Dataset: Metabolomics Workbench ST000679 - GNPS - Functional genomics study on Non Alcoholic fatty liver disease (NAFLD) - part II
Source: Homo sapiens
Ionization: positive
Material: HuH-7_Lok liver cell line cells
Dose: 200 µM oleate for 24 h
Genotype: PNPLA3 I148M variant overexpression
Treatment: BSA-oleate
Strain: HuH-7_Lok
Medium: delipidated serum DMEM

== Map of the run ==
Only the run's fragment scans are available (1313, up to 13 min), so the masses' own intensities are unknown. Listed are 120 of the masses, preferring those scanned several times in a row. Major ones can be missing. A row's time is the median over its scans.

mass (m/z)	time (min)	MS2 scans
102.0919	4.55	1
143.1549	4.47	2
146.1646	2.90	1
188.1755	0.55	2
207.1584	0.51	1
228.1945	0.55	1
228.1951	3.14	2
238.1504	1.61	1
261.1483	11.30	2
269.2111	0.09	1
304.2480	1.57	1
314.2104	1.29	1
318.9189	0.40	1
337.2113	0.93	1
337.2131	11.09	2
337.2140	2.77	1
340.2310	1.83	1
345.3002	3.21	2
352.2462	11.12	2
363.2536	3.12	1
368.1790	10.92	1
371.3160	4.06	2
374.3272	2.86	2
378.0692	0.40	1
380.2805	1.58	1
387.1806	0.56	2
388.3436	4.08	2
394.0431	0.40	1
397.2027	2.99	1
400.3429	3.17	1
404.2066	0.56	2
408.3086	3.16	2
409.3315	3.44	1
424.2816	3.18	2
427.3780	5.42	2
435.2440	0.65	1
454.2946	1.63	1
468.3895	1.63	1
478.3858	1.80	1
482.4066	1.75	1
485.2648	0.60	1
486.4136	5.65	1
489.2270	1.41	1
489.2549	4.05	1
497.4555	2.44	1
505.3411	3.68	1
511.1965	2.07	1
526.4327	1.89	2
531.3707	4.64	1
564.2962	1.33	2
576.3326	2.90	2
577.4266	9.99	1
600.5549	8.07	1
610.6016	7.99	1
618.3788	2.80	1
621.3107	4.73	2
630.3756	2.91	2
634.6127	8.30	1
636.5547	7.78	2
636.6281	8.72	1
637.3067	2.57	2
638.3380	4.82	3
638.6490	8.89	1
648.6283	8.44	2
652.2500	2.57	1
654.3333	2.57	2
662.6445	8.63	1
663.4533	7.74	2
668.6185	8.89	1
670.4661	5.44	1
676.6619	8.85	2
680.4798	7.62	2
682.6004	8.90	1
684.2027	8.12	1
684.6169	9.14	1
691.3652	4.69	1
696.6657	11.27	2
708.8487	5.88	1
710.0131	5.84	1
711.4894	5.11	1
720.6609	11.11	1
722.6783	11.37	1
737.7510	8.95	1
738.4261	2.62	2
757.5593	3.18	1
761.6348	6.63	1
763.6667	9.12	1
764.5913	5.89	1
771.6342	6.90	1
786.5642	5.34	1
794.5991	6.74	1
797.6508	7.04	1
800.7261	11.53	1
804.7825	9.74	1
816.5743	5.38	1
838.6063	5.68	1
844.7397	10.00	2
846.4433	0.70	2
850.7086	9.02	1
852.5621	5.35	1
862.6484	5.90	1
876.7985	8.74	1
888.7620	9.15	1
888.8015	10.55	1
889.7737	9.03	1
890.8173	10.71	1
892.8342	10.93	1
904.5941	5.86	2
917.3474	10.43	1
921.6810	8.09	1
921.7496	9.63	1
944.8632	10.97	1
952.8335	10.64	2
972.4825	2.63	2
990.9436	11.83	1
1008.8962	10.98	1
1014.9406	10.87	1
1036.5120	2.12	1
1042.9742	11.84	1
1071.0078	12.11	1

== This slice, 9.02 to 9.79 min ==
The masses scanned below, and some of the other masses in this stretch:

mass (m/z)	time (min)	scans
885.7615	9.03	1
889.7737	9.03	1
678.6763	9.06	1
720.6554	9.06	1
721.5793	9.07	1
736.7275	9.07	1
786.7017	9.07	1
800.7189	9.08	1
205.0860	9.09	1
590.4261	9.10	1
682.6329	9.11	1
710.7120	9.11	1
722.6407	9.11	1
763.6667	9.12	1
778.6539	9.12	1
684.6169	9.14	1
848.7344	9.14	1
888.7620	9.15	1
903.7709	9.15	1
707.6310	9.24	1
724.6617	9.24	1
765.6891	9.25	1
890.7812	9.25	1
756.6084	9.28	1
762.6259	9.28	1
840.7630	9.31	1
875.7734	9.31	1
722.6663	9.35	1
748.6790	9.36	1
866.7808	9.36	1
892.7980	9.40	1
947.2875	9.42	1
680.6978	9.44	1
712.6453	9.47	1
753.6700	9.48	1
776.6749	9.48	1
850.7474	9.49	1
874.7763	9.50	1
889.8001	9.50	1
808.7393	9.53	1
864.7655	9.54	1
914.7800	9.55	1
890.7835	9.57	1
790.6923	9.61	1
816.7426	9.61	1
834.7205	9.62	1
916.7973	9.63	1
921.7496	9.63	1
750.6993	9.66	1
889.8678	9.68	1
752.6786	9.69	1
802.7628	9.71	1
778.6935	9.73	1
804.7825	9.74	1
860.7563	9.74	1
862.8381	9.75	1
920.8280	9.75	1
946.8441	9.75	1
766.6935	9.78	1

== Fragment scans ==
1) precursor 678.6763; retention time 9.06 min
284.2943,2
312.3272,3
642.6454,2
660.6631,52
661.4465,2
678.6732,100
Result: A weak lead: Cer 44:1;O2, C44H87NO3, [M+H]+.
Annotated peaks:
312.3272 C20H42NO+
660.6631 C44H86NO2+ (loss of H2O)
678.6732 C44H88NO3+ precursor

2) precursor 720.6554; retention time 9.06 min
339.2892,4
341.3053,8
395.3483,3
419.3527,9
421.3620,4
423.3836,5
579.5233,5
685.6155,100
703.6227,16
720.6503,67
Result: Ion formula probably C45H86NO5+.
Annotated peaks:
341.3053 C21H41O3+
419.3527 C27H47O3+
423.3836 C27H51O3+
685.6155 C45H81O4+ (loss of H2O + NH3)
703.6227 C45H83O5+ (loss of NH3)
720.6503 C45H86NO5+ precursor

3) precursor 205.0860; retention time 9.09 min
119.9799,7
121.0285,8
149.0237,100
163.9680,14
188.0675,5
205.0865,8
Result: Likely Monobutyl phthalate, CCCCOC(=O)c1ccccc1C(=O)O or a close isomer (C12H14O4, [M+H-H2O]+). Likely class: Benzene and substituted derivatives.
Candidates for C12H14O4 [M+H-H2O]+, with the chance of each:
Monobutyl phthalate, CCCCOC(=O)c1ccccc1C(=O)O, p=0.40
none of these, p=0.60
Annotated peaks:
121.0285 C7H5O2+ (loss of C5H8O)
149.0237 C8H5O3+ (loss of C4H8)
205.0865 C12H13O3+ precursor

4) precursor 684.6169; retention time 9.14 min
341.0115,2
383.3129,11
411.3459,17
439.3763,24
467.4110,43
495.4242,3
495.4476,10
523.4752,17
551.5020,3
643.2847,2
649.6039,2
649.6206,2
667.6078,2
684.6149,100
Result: Lipid: TG 38:0 (C41H78O6, [M+NH4]+).
Annotated peaks:
383.3129 C23H43O4+
411.3459 C25H47O4+
439.3763 C27H51O4+
467.4110 C29H55O4+
523.4752 C33H63O4+ (loss of C8H19NO2)
551.5020 C35H67O4+ (loss of C6H15NO2)
684.6149 C41H82NO6+ precursor

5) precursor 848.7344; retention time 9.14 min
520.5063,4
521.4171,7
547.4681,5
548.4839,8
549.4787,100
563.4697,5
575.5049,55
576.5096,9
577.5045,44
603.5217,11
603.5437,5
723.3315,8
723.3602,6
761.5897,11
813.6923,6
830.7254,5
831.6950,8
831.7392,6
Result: Ion formula probably C52H98NO7+.
Annotated peaks:
520.5063 C34H66NO2+
521.4171 C32H57O5+
547.4681 C35H63O4+
549.4787 C34H63NO4+•
563.4697 C35H63O5+
575.5049 C37H67O4+
577.5045 C33H69O7+
603.5217 C35H71O7+
813.6923 C52H93O6+ (loss of H2O + NH3)
830.7254 C52H96NO6+ (loss of H2O)

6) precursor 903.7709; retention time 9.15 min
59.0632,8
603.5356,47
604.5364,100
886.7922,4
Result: Ion formula probably C55H103N2O7+. Another ion of the same compound would help confirm this.
Annotated peaks:
603.5356 C39H71O4+

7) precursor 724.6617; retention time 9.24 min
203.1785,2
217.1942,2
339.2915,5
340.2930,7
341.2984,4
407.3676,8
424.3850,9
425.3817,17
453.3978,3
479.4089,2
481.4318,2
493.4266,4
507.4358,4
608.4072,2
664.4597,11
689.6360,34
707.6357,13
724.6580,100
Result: Ion formula probably C48H86NO3+. Another ion of the same compound would help confirm this.

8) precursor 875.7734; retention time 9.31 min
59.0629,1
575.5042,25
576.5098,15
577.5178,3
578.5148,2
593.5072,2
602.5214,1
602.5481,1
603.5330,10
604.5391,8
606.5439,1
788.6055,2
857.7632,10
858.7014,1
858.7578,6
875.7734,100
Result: Ion formula probably C55H103O7+.
Annotated peaks:
575.5042 C37H67O4+
576.5098 C37H68O4+•
577.5178 C37H69O4+
603.5330 C39H71O4+
604.5391 C39H72O4+•
857.7632 C55H101O6+ (loss of H2O)
875.7734 C55H103O7+ precursor

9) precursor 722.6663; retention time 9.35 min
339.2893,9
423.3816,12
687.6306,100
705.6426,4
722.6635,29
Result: Ion C45H88NO5+, likely [M+NH4]+ of C45H84O5; structure open.
Annotated peaks:
339.2893 C21H39O3+
423.3816 C27H51O3+
687.6306 C45H83O4+ (loss of H2O + NH3)
705.6426 C45H85O5+ (loss of NH3)
722.6635 C45H88NO5+ precursor

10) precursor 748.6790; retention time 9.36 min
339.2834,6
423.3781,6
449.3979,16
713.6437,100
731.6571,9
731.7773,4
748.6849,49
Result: Ion C47H90NO5+, likely [M+NH4]+ of C47H86O5; structure open.
Annotated peaks:
449.3979 C29H53O3+
713.6437 C47H85O4+ (loss of H2O + NH3)
731.6571 C47H87O5+ (loss of NH3)
748.6849 C47H90NO5+ precursor

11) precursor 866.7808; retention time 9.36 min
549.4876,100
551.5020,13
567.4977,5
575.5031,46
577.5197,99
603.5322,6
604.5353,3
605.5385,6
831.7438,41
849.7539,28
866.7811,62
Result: Ion C53H104NO7+, likely [M+NH4]+ of C53H100O7; structure open.
Annotated peaks:
549.4876 C35H65O4+
551.5020 C35H67O4+
567.4977 C35H67O5+
577.5197 C37H69O4+
831.7438 C53H99O6+ (loss of H2O + NH3)
849.7539 C53H101O7+ (loss of NH3)
866.7811 C53H104NO7+ precursor

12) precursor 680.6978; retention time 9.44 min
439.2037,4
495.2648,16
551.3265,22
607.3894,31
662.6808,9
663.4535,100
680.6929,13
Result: Ion formula probably C44H90NO3+. This scan alone may not settle the call. Much of the strong signal is not assigned to this ion.

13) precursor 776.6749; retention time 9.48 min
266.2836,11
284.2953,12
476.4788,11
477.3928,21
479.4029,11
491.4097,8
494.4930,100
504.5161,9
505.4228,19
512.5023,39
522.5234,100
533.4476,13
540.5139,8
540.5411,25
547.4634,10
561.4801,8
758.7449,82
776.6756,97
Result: Ion formula C48H90NO6+; adduct and structure open. Likely class: Glycerolipids.
Annotated peaks:
266.2836 C18H36N+
284.2953 C18H38NO+
476.4788 C32H62NO+
477.3928 C30H53O4+
491.4097 C31H55O4+
494.4930 C32H64NO2+
504.5161 C34H66NO+
505.4228 C32H57O4+
512.5023 C32H66NO3+
522.5234 C34H68NO2+
533.4476 C33H59NO4+•
540.5139 C37H66NO+
776.6756 C48H90NO6+ precursor

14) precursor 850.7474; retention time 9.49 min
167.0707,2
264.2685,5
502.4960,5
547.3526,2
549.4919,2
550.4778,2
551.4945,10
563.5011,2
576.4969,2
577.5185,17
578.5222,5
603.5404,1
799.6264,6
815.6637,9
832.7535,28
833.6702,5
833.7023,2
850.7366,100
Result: Ion formula probably C52H100NO7+. This scan alone may not settle the call.

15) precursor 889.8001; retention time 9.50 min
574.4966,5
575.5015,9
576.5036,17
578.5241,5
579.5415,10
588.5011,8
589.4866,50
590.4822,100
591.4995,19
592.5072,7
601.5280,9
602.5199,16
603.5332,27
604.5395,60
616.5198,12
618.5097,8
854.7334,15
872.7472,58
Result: Ion formula probably C60H105O4+.

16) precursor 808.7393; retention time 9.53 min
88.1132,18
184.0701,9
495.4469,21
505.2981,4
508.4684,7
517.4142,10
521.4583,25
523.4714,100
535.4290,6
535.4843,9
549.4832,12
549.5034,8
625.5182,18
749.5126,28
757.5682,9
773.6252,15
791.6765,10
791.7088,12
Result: Ion formula C50H98NO6+; adduct and structure open.
Annotated peaks:
508.4684 C32H62NO3+
521.4583 C33H61O4+
523.4714 C33H63O4+
791.7088 C50H95O6+ (loss of NH3)

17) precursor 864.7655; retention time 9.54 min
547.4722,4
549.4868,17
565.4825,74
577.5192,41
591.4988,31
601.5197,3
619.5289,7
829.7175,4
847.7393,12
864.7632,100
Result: Ion formula probably C53H102NO7+.
Annotated peaks:
547.4722 C35H63O4+
549.4868 C35H65O4+
565.4825 C35H65O5+
577.5192 C37H69O4+
591.4988 C37H67O5+
619.5289 C39H71O5+
847.7393 C53H99O7+ (loss of NH3)
864.7632 C53H102NO7+ precursor

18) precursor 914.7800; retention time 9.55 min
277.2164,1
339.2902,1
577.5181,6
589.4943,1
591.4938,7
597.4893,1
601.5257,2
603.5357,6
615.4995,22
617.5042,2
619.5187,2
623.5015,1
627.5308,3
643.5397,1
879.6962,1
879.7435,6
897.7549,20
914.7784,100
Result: Ion formula probably C57H104NO7+.
Annotated peaks:
277.2164 C18H29O2+
339.2902 C21H39O3+
577.5181 C37H69O4+
591.4938 C37H67O5+
597.4893 C39H65O4+
603.5357 C39H71O4+
615.4995 C39H67O5+
627.5308 C41H71O4+
879.7435 C57H99O6+ (loss of H2O + NH3)
897.7549 C57H101O7+ (loss of NH3)
914.7784 C57H104NO7+ precursor

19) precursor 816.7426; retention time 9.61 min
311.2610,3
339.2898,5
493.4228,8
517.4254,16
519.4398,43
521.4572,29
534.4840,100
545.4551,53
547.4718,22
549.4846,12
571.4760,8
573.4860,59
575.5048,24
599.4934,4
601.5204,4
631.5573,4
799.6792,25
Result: Ion formula probably C52H98NO5+.
Annotated peaks:
339.2898 C21H39O3+
493.4228 C31H57O4+
517.4254 C33H57O4+
519.4398 C33H59O4+
521.4572 C33H61O4+
534.4840 C34H64NO3+
545.4551 C35H61O4+
547.4718 C35H63O4+
549.4846 C35H65O4+
573.4860 C37H65O4+
575.5048 C37H67O4+
601.5204 C39H69O4+

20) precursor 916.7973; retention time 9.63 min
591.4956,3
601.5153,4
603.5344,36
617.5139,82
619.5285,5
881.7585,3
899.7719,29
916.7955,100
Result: Ion C57H106NO7+, likely [M+NH4]+ of C57H102O7; structure open.
Annotated peaks:
601.5153 C39H69O4+
603.5344 C39H71O4+
617.5139 C39H69O5+
619.5285 C39H71O5+
899.7719 C57H103O7+ (loss of NH3)
916.7955 C57H106NO7+ precursor

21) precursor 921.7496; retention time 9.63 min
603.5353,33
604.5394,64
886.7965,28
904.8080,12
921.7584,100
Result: Elutes with scan 20, and the two masses fit one molecule, C57H102O7, as [M+NH4]+ there and [M+Na]+ here. So this ion is probably C57H102NaO7+.

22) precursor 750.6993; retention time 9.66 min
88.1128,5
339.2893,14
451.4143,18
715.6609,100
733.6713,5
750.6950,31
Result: Ion C47H92NO5+, likely [M+NH4]+ of C47H88O5; structure open.
Annotated peaks:
339.2893 C21H39O3+
451.4143 C29H55O3+
715.6609 C47H87O4+ (loss of H2O + NH3)
733.6713 C47H89O5+ (loss of NH3)
750.6950 C47H92NO5+ precursor

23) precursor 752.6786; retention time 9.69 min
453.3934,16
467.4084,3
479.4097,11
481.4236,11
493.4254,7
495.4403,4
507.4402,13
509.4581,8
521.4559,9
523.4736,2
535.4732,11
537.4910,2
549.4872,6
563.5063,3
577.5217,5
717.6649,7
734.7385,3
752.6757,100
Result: Ion formula C46H90NO6+; adduct and structure open.
Annotated peaks:
453.3934 C28H53O4+
467.4084 C29H55O4+
479.4097 C30H55O4+
481.4236 C30H57O4+
493.4254 C31H57O4+
495.4403 C31H59O4+
507.4402 C32H59O4+
509.4581 C32H61O4+
521.4559 C33H61O4+
523.4736 C33H63O4+
535.4732 C34H63O4+
537.4910 C34H65O4+
549.4872 C35H65O4+
563.5063 C36H67O4+ (loss of C10H23NO2)
577.5217 C37H69O4+ (loss of C9H21NO2)
717.6649 C46H87NO4+•
752.6757 C46H90NO6+ precursor

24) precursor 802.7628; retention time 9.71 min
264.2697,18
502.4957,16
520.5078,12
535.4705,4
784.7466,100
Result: Ion formula probably C52H100NO4+. This scan alone may not settle the call.

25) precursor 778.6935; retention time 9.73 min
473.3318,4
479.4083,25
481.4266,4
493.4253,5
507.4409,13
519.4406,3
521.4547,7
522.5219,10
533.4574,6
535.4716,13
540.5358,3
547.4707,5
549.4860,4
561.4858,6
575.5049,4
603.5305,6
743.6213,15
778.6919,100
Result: Ion formula C48H92NO6+; adduct and structure open.
Annotated peaks:
479.4083 C30H55O4+
481.4266 C30H57O4+
493.4253 C31H57O4+
507.4409 C32H59O4+
519.4406 C33H59O4+
521.4547 C33H61O4+
522.5219 C34H68NO2+
533.4574 C34H61O4+
535.4716 C34H63O4+
540.5358 C34H70NO3+
547.4707 C35H63O4+
549.4860 C35H65O4+
561.4858 C36H65O4+
575.5049 C37H67O4+
603.5305 C39H71O4+ (loss of C9H21NO2)
778.6919 C48H92NO6+ precursor

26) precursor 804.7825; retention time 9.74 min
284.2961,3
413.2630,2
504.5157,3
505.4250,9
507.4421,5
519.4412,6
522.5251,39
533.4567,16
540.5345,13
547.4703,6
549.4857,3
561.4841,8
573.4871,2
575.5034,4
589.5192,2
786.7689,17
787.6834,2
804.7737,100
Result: Ion formula probably C52H102NO4+.
Candidates for C52H101NO4 [M+H]+, with the chance of each:
CCCCCCCCC=CCCCCCCCC(=O)OCC(NC(=O)CCCCCCCCCCCCCCC)C(O)CCCCCCCCCCCCCCC (in silico), p=0.14
none of these, p=0.86
Annotated peaks:
284.2961 C18H38NO+
504.5157 C34H66NO+
507.4421 C32H59O4+
522.5251 C34H68NO2+
540.5345 C34H70NO3+
549.4857 C35H65O4+
786.7689 C52H100NO3+ (loss of H2O)
804.7737 C52H102NO4+ precursor

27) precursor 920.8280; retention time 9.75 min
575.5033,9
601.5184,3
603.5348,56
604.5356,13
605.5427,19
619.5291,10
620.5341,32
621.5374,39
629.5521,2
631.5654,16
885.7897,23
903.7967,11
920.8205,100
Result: Ion formula C57H110NO7+; adduct and structure open.
Annotated peaks:
575.5033 C37H67O4+
603.5348 C39H71O4+
619.5291 C39H71O5+
620.5341 C39H72O5+•
621.5374 C38H71NO5+•
631.5654 C41H75O4+
885.7897 C57H105O6+ (loss of H2O + NH3)
903.7967 C57H107O7+ (loss of NH3)
920.8205 C57H110NO7+ precursor

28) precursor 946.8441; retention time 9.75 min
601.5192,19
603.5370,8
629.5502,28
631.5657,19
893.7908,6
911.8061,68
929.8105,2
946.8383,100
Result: Ion formula probably C59H112NO7+.
Annotated peaks:
601.5192 C39H69O4+
603.5370 C39H71O4+
629.5502 C41H73O4+
631.5657 C41H75O4+
893.7908 C59H105O5+ (loss of 2 H2O + NH3)
911.8061 C59H107O6+ (loss of H2O + NH3)
946.8383 C59H112NO7+ precursor

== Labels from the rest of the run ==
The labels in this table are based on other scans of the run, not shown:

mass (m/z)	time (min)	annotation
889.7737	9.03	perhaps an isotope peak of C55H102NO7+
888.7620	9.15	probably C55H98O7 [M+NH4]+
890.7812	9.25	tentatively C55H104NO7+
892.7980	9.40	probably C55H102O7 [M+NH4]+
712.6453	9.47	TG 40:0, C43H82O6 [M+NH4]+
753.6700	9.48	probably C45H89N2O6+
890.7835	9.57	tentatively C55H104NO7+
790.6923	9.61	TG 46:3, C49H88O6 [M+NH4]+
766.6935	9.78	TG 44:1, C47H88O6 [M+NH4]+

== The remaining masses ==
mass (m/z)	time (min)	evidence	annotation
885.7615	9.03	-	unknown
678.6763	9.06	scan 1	tentatively Cer 44:1;O2, C44H87NO3 [M+H]+
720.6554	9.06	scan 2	tentatively C45H86NO5+
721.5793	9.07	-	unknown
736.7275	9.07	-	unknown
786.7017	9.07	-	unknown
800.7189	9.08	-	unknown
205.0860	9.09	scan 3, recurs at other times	likely Monobutyl phthalate or an isomer, C12H14O4 [M+H-H2O]+, usually a lab contaminant (perhaps background, or a peak's tail)
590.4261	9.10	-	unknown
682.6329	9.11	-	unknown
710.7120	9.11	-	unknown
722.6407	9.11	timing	probably [M+2Na-H]+ of the molecule that gives 678.6763 (tentatively Cer 44:1;O2)
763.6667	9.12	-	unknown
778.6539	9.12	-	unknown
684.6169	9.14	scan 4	TG 38:0, C41H78O6 [M+NH4]+
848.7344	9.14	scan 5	tentatively C52H98NO7+
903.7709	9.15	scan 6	tentatively C55H103N2O7+
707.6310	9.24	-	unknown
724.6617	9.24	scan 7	tentatively C48H86NO3+
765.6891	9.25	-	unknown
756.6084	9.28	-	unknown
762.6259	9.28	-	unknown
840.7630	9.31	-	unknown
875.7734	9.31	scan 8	tentatively C55H103O7+
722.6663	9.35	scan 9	probably C45H84O5 [M+NH4]+
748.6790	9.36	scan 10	probably C47H86O5 [M+NH4]+
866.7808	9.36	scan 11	probably C53H100O7 [M+NH4]+
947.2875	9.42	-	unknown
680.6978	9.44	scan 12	tentatively C44H90NO3+ (the spectrum may be mixed)
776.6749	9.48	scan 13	C48H90NO6+
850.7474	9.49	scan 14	tentatively C52H100NO7+
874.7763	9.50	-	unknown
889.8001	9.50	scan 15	tentatively C60H105O4+
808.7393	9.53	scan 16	C50H98NO6+
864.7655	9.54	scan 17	tentatively C53H102NO7+
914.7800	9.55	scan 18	tentatively C57H104NO7+
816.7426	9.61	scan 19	tentatively C52H98NO5+
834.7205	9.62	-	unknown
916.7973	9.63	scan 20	probably C57H102O7 [M+NH4]+
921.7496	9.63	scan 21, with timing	probably [M+Na]+ of the molecule that gives 916.7973 (C57H102O7)
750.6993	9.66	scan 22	probably C47H88O5 [M+NH4]+
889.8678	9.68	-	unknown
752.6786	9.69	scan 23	C46H90NO6+
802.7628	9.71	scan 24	tentatively C52H100NO4+
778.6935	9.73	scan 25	C48H92NO6+
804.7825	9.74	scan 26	tentatively C52H102NO4+
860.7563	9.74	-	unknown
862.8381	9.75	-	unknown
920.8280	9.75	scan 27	C57H110NO7+
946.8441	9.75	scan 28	tentatively C59H112NO7+

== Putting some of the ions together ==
- At 9.06 min, 2 masses probably come from one molecule, tentatively Cer 44:1;O2 (C44H87NO3): 678.6763 [M+H]+ and 722.6407 [M+2Na-H]+.
- At 9.63 min, 2 masses probably come from one molecule, C57H102O7: 916.7973 [M+NH4]+ and 921.7496 [M+Na]+.